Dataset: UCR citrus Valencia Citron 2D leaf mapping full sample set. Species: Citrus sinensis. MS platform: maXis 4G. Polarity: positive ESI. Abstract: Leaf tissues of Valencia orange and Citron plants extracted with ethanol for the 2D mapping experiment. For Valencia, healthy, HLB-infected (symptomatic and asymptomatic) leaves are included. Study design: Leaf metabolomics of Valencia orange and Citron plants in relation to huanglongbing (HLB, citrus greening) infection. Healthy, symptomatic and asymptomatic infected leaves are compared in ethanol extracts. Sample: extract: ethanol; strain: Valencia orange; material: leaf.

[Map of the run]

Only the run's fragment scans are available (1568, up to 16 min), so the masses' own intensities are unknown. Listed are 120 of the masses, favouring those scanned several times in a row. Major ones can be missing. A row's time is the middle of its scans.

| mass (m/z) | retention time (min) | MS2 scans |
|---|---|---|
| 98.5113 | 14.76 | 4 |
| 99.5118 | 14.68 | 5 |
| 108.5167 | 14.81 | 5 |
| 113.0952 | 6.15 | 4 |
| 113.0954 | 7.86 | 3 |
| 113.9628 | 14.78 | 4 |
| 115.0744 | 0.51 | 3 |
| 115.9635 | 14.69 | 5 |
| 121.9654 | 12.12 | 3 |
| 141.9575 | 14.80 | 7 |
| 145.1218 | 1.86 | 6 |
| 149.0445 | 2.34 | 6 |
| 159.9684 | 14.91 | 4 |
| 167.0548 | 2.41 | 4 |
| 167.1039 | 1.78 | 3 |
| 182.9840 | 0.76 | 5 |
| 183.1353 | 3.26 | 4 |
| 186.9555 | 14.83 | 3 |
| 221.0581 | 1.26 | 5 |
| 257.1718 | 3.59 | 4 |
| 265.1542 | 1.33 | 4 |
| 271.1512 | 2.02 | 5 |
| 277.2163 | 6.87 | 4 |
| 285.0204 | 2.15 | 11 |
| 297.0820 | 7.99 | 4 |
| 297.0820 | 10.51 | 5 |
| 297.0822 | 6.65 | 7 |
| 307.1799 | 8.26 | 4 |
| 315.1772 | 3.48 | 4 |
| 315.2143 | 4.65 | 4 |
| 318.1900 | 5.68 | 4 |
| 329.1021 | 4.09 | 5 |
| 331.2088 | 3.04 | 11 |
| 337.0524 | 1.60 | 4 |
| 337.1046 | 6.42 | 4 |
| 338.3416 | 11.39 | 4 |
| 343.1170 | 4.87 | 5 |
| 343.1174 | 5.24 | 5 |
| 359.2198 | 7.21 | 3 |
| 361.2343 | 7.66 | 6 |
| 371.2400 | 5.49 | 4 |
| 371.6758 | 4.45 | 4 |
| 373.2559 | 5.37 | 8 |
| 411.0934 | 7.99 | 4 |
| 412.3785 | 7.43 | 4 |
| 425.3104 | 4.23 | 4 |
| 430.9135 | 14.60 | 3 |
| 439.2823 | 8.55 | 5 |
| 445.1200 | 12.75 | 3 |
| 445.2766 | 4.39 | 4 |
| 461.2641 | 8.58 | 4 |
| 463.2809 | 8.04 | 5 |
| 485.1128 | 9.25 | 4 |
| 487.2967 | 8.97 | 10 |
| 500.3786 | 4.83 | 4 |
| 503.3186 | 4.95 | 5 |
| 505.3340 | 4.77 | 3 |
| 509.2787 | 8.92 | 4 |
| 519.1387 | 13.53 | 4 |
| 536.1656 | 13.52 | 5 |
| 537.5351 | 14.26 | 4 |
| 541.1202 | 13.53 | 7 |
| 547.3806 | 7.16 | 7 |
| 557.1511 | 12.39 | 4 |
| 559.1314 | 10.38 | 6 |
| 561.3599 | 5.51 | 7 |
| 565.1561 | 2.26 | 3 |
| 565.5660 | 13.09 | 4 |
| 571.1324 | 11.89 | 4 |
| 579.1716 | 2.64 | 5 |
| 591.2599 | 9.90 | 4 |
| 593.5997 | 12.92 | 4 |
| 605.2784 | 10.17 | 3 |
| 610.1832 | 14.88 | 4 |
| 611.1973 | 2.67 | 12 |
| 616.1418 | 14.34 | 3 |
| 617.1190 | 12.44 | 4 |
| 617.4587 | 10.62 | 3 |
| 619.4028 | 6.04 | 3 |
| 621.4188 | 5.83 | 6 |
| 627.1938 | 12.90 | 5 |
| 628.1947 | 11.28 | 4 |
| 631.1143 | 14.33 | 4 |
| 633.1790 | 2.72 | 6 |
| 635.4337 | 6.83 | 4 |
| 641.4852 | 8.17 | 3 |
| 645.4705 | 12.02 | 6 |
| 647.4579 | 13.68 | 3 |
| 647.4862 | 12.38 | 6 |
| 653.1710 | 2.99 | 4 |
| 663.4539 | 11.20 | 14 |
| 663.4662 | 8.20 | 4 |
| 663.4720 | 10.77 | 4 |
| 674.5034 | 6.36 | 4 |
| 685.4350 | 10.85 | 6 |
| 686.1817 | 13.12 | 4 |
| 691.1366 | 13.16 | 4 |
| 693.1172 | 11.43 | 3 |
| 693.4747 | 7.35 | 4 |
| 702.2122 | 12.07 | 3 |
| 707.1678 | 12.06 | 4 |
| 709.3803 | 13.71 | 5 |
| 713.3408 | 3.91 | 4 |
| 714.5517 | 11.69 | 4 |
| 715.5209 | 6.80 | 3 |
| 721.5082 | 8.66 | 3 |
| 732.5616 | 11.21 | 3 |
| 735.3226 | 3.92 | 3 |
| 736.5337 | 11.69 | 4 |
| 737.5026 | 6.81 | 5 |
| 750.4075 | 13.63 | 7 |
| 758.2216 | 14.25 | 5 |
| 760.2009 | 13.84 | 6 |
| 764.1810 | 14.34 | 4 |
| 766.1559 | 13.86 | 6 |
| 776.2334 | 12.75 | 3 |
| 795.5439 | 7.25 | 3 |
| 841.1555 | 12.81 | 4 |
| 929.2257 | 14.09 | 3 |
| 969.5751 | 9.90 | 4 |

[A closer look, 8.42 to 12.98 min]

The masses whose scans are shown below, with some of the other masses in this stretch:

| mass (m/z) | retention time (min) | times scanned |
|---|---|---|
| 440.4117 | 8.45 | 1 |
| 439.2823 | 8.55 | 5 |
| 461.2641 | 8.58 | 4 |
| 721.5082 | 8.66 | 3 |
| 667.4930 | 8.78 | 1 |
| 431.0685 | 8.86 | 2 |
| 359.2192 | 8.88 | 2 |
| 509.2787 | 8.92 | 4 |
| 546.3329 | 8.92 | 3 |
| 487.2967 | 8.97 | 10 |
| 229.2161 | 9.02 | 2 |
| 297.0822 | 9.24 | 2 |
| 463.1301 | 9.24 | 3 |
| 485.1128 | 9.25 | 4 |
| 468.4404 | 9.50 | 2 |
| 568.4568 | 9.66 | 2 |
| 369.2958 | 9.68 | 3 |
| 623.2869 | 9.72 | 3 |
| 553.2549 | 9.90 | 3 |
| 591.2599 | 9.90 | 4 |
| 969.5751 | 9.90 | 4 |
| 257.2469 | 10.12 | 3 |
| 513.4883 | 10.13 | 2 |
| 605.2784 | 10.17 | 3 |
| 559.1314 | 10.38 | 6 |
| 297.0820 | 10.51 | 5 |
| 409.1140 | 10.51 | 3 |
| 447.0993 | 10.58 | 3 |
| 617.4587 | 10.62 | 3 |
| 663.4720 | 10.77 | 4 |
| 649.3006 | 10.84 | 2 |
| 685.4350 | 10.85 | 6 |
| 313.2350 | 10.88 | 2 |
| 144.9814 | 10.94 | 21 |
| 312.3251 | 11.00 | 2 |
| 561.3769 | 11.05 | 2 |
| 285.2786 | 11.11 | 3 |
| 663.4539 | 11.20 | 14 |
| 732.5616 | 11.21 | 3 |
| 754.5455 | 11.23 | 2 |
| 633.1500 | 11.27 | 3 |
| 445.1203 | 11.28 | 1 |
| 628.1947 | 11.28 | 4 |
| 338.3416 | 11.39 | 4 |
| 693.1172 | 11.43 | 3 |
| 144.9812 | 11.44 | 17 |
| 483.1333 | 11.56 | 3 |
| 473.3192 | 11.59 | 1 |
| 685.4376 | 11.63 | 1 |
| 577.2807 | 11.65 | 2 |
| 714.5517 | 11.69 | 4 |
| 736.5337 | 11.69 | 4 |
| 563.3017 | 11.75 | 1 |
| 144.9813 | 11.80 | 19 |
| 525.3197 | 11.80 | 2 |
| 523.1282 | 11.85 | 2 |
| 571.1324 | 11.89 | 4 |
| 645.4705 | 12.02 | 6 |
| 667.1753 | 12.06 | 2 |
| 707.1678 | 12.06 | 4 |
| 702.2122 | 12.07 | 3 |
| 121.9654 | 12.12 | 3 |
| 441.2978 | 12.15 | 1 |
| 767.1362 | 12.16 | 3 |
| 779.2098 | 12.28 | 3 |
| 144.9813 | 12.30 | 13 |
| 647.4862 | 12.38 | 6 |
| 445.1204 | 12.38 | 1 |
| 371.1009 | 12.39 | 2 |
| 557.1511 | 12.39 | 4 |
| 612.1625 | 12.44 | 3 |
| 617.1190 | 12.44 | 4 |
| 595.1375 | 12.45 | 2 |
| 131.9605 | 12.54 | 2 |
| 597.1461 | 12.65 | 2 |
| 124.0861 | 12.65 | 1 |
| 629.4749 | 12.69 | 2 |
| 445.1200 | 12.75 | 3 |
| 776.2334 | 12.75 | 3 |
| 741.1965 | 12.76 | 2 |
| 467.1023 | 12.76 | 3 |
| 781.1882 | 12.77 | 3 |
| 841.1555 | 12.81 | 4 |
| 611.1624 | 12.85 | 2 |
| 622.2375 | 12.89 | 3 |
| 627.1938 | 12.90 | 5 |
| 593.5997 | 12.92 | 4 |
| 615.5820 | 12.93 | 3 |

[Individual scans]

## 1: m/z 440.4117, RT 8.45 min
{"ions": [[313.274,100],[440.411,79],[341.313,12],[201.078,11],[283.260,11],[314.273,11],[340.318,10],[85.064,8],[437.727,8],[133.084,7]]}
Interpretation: Tentative formulas, best first: C27H54NO3+ 0.62. The first would be C27H53NO3 as [M+H]+. If C27H54NO3+: assigned product ions: 340.318 C21H42NO2+, 313.274 C19H37O3+, 283.260 C18H35O2+, 85.064 C5H9O+.

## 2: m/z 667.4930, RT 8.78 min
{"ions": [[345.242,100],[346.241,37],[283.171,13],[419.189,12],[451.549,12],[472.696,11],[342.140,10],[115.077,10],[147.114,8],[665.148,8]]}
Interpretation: Best ion formula, uncertain: C42H67O6+.
Peak assignments:
283.171 C19H23O2+
345.242 C22H33O3+

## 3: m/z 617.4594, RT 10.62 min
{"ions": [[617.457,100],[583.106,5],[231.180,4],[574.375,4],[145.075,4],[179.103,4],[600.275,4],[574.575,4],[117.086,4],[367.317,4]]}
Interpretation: Best ion formula, uncertain: C32H66NaO9+. Another ion of the same compound would help confirm this.

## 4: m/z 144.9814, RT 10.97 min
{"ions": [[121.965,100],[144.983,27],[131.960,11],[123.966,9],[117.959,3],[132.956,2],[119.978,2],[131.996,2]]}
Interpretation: Likely inorganic or metal-containing ion.

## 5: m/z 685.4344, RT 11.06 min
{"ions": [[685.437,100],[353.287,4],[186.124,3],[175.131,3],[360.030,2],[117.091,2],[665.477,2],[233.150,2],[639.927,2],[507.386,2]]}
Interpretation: Best ion formula, uncertain: C42H63NaO4P+. Another ion of the same compound would help confirm this.

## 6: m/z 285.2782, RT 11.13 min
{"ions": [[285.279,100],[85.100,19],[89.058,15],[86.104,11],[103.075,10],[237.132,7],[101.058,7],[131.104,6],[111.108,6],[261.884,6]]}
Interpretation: The ion is C18H37O2+.

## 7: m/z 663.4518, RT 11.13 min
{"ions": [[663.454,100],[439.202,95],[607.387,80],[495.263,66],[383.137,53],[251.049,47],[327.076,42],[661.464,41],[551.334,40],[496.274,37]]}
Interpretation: C42H64O4P+; most likely C42H63O4P as [M+H]+. No structure assigned.
Ranked candidates for C42H63O4P [M+H]+:
Tris(2,4-di-tert-butylphenyl)phosphate, CC(C)(C)c1ccc(OP(=O)(Oc2ccc(C(C)(C)C)cc2C(C)(C)C)Oc2ccc(C(C)(C)C)cc2C(C)(C)C)c(C(C)(C)C)c1, p=0.32
tris(2,6-ditert-butylphenyl) phosphate, CC(C)(C)c1cccc(C(C)(C)C)c1OP(=O)(Oc1c(C(C)(C)C)cccc1C(C)(C)C)Oc1c(C(C)(C)C)cccc1C(C)(C)C, p=0.04
CC(C)(C)c1cc(OP(=O)(Oc2ccc(C(C)(C)C)cc2C(C)(C)C)Oc2ccc(C(C)(C)C)cc2C(C)(C)C)cc(C(C)(C)C)c1, p=0.03
something else, p=0.61
Peak assignments:
327.076 C18H16O4P+
383.137 C22H24O4P+
439.202 C26H32O4P+
495.263 C30H40O4P+ loss of C12H24
607.387 C38H56O4P+ loss of C4H8
663.454 C42H64O4P+ precursor

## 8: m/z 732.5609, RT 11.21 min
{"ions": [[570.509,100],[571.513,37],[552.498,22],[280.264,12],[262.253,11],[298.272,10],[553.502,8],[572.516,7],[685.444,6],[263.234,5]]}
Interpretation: C40H78NO10+; most likely C40H77NO10 as [M+H]+. No structure assigned.
Peak assignments:
262.253 C18H32N+
263.234 C18H31O+
280.264 C18H34NO+
298.272 C18H36NO2+
552.498 C34H66NO4+ loss of C6H12O6
570.509 C34H68NO5+ loss of C6H10O5

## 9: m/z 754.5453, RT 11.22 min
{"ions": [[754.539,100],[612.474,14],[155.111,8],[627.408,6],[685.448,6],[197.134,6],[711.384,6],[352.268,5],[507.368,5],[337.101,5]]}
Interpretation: Appears at about the same time as scan 8, and together they fit one molecule, C40H77NO10, as [M+H]+ there and [M+Na]+ here. So this ion is probably C40H77NNaO10+.

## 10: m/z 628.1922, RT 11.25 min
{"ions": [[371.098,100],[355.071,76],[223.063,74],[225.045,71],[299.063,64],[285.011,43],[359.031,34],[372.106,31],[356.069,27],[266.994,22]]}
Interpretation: Likely siloxane background ion.

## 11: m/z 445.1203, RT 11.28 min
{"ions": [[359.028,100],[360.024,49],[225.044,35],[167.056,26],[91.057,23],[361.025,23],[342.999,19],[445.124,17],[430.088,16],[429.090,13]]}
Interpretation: Likely siloxane background ion.

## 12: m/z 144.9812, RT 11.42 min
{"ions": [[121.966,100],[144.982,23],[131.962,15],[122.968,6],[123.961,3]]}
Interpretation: Likely inorganic or metal-containing ion.

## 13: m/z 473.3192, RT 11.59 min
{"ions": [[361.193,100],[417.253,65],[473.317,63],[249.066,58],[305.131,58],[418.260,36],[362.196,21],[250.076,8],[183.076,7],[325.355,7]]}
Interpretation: C29H46O3P+; most likely C29H45O3P as [M+H]+. No structure assigned.
Ranked candidates for C29H45O3P [M+H]+:
CC(C)(C)c1ccc(OP(C)(=O)Oc2ccc(C(C)(C)C)cc2C(C)(C)C)c(C(C)(C)C)c1, p=0.25
bis(2,4-ditert-butylphenyl) methyl phosphite, COP(Oc1ccc(C(C)(C)C)cc1C(C)(C)C)Oc1ccc(C(C)(C)C)cc1C(C)(C)C, p=0.14
Cc1cc(C(C)(C)C)c(OP(O)Oc2ccc(C(C)(C)C)cc2C(C)(C)C)c(C(C)(C)C)c1, p=0.11
something else, p=0.50
Peak assignments:
249.066 C13H14O3P+
305.131 C17H22O3P+ loss of C12H24
361.193 C21H30O3P+ loss of C8H16
417.253 C25H38O3P+ loss of C4H8
473.317 C29H46O3P+ precursor

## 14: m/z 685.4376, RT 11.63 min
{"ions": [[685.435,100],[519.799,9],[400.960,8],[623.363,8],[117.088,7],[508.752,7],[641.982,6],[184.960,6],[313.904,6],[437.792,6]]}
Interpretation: The ion is C42H63NaO4P+. Another ion of the same compound would help confirm this.

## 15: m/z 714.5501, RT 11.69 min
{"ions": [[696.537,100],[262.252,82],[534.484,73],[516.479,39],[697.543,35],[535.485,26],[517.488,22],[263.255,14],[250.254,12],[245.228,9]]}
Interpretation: A weak lead: HexCer 34:2;O3, C40H75NO9, [M+H]+.
Peak assignments:
250.254 C17H32N+
262.252 C18H32N+
516.479 C34H62NO2+ loss of C6H14O7
534.484 C34H64NO3+ loss of C6H12O6
696.537 C40H74NO8+ loss of H2O

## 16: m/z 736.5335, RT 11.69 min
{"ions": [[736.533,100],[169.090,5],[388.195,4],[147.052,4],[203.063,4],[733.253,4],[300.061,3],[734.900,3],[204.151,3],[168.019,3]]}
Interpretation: Elutes with scan 15, and together they fit one molecule, C40H75NO9, as [M+H]+ there and [M+Na]+ here. That would make the ion C40H75NNaO9+.

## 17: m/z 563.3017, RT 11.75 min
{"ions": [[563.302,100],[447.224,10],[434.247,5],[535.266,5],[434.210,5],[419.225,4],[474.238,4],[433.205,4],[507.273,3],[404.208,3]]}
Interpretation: Precursor loses C2H4 to 535.266.

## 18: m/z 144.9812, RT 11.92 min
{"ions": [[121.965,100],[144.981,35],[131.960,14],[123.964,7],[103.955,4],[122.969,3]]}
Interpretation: Likely inorganic or metal-containing ion.

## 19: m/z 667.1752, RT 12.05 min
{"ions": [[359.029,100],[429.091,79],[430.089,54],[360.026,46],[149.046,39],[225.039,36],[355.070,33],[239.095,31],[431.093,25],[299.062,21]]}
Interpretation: Likely siloxane background ion.

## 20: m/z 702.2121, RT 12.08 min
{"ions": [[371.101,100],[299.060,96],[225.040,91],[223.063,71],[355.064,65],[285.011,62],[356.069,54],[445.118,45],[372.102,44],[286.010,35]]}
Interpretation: Likely siloxane background ion. A better scan would help confirm this.

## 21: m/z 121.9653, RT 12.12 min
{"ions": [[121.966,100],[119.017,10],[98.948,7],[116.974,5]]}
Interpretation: Likely inorganic or metal-containing ion. A better scan would help confirm this.

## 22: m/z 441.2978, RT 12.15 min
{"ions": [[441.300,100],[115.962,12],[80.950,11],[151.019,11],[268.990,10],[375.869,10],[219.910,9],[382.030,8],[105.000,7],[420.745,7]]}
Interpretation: The ion is C26H42NaO4+. Another ion of the same compound would help confirm this.

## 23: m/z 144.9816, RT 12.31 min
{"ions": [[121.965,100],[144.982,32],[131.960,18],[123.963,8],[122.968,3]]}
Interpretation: Likely inorganic or metal-containing ion.

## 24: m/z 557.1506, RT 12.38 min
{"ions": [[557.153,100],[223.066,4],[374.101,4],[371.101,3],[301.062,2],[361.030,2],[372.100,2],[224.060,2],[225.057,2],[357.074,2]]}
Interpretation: Unassigned.

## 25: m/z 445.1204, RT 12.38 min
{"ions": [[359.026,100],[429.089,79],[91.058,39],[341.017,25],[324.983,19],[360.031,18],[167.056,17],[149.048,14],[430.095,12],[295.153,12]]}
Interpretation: Likely siloxane background ion. A better scan would help confirm this.

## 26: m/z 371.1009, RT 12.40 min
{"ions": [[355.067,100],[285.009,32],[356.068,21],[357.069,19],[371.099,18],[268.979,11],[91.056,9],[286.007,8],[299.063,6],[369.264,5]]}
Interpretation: Likely siloxane background ion.

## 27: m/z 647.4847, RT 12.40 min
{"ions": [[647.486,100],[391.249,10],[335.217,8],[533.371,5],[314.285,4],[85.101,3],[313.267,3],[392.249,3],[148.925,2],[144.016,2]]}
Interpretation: Not annotated.

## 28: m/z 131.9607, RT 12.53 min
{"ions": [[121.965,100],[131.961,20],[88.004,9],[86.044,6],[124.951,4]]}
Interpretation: Likely inorganic or metal-containing ion. A better scan would help confirm this.

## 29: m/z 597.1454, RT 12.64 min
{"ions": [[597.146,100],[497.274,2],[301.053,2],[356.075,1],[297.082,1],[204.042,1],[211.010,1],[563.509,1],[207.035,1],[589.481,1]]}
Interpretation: Likely siloxane background ion. A better scan would help confirm this.

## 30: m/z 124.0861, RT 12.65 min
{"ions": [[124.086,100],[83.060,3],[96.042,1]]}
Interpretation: The ion is C6H10N3+. A better scan would help confirm this.
Peak assignments:
83.060 C4H7N2+ loss of C2H3N
124.086 C6H10N3+ precursor

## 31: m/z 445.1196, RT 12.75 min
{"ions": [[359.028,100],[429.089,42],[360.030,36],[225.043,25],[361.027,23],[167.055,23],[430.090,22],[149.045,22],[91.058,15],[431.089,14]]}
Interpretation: Likely siloxane background ion. A better scan would help confirm this.

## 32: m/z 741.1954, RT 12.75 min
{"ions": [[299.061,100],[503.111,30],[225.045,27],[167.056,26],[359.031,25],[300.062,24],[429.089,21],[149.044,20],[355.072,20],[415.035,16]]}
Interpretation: Likely siloxane background ion.

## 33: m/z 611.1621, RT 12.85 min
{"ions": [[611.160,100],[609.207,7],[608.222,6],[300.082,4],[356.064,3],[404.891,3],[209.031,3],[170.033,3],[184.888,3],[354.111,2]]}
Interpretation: Best ion formula, uncertain: C27H31O16+. A better scan would help confirm this.

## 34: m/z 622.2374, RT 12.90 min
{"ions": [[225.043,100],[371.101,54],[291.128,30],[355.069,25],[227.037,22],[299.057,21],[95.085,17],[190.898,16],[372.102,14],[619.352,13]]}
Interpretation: Likely siloxane background ion. A better scan would help confirm this.

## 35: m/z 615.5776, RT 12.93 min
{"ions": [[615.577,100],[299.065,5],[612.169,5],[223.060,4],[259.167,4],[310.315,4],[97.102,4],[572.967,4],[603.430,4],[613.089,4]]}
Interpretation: Best ion formula, uncertain: C38H76N2NaO2+. Another ion of the same compound would help confirm this.

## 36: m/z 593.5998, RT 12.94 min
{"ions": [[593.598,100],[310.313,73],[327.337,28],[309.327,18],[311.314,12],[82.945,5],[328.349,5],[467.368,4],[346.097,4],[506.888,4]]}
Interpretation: Best ion formula, uncertain: C38H77N2O2+.

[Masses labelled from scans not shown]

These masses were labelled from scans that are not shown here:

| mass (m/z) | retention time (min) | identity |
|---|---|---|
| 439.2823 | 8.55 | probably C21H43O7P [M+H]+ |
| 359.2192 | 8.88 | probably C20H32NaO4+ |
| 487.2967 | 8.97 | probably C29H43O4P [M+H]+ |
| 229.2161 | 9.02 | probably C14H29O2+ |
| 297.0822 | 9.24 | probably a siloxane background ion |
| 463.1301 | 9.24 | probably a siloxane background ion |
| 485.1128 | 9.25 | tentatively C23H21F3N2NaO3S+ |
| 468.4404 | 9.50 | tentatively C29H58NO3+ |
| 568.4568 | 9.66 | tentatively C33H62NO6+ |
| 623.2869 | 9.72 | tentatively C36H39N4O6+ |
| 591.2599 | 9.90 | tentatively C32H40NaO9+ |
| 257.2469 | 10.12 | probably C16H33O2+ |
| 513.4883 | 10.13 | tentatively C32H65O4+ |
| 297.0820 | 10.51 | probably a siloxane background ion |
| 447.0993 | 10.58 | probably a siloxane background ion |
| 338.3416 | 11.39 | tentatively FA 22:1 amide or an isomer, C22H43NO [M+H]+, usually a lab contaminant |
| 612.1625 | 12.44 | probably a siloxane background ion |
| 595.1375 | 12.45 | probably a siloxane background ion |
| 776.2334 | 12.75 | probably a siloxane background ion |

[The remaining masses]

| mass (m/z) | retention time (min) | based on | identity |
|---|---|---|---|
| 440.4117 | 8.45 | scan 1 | no label |
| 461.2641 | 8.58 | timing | probably [M+Na]+ of the molecule that gives 439.2823 (C21H43O7P) |
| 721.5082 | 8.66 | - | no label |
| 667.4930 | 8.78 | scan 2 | tentatively C42H67O6+ |
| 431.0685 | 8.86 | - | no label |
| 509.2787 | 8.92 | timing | probably [M+Na]+ of the molecule that gives 487.2967 (C29H43O4P) |
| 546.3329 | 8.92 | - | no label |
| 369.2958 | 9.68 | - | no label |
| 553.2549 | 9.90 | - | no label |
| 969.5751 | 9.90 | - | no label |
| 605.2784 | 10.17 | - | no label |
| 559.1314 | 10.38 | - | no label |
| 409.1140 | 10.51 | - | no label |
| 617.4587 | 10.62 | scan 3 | tentatively C32H66NaO9+ |
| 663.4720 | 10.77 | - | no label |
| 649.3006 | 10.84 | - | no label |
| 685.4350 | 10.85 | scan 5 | tentatively C42H63NaO4P+ |
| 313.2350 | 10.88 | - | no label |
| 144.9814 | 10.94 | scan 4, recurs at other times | probably an inorganic or metal-containing ion (perhaps background, or a peak's tail) |
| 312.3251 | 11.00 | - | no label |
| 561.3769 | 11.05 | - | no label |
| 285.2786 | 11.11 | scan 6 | probably C18H37O2+ |
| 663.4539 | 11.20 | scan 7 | probably C42H63O4P [M+H]+ |
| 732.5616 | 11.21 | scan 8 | probably C40H77NO10 [M+H]+ |
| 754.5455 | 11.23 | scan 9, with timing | probably [M+Na]+ of the molecule that gives 732.5616 (C40H77NO10) |
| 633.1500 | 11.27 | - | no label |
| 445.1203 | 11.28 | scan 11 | probably a siloxane background ion |
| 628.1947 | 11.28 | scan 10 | probably a siloxane background ion |
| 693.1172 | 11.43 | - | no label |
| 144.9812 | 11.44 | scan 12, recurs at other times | probably an inorganic or metal-containing ion (perhaps background, or a peak's tail) |
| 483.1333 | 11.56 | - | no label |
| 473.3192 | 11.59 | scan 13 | probably C29H45O3P [M+H]+ |
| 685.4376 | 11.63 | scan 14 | probably C42H63NaO4P+ |
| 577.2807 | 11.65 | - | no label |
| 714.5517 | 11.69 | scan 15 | tentatively HexCer 34:2;O3, C40H75NO9 [M+H]+ |
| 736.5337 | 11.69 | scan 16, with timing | probably [M+Na]+ of the molecule that gives 714.5517 (tentatively HexCer 34:2;O3) |
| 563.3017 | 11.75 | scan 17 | no label |
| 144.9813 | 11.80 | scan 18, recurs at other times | probably an inorganic or metal-containing ion (perhaps background, or a peak's tail) |
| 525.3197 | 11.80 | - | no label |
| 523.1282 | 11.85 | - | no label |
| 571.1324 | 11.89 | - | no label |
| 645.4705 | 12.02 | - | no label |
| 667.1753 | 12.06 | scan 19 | probably a siloxane background ion |
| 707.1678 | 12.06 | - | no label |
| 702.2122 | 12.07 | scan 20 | probably a siloxane background ion |
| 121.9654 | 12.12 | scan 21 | probably an inorganic or metal-containing ion |
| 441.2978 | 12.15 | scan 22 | probably C26H42NaO4+ |
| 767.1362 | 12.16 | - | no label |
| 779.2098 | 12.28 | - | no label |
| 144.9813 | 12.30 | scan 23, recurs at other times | probably an inorganic or metal-containing ion (perhaps background, or a peak's tail) |
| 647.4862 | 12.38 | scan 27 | no label |
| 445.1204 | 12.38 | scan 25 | probably a siloxane background ion |
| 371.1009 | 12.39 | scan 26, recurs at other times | probably a siloxane background ion (perhaps background, or a peak's tail) |
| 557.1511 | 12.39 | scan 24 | no label |
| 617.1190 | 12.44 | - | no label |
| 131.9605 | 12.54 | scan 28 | probably an inorganic or metal-containing ion |
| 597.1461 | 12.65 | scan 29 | probably a siloxane background ion |
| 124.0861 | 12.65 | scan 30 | probably C6H10N3+ |
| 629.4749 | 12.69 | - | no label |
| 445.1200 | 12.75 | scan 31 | probably a siloxane background ion |
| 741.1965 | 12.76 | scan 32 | probably a siloxane background ion |
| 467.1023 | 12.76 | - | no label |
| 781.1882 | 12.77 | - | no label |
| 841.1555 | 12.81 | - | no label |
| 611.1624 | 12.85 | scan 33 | tentatively C27H31O16+ |
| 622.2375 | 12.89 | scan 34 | probably a siloxane background ion |
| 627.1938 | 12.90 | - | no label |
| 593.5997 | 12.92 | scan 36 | tentatively C38H77N2O2+ |
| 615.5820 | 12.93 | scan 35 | tentatively C38H76N2NaO2+ |

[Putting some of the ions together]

- At 8.55 min, 2 masses probably come from one molecule, C21H43O7P: 439.2823 [M+H]+ and 461.2641 [M+Na]+.
- At 8.97 min, 2 masses probably come from one molecule, C29H43O4P: 487.2967 [M+H]+ and 509.2787 [M+Na]+.
- At 11.21 min, 2 masses probably come from one molecule, C40H77NO10: 732.5616 [M+H]+ and 754.5455 [M+Na]+.
- At 11.69 min, 2 masses probably come from one molecule, tentatively HexCer 34:2;O3 (C40H75NO9): 714.5517 [M+H]+ and 736.5337 [M+Na]+.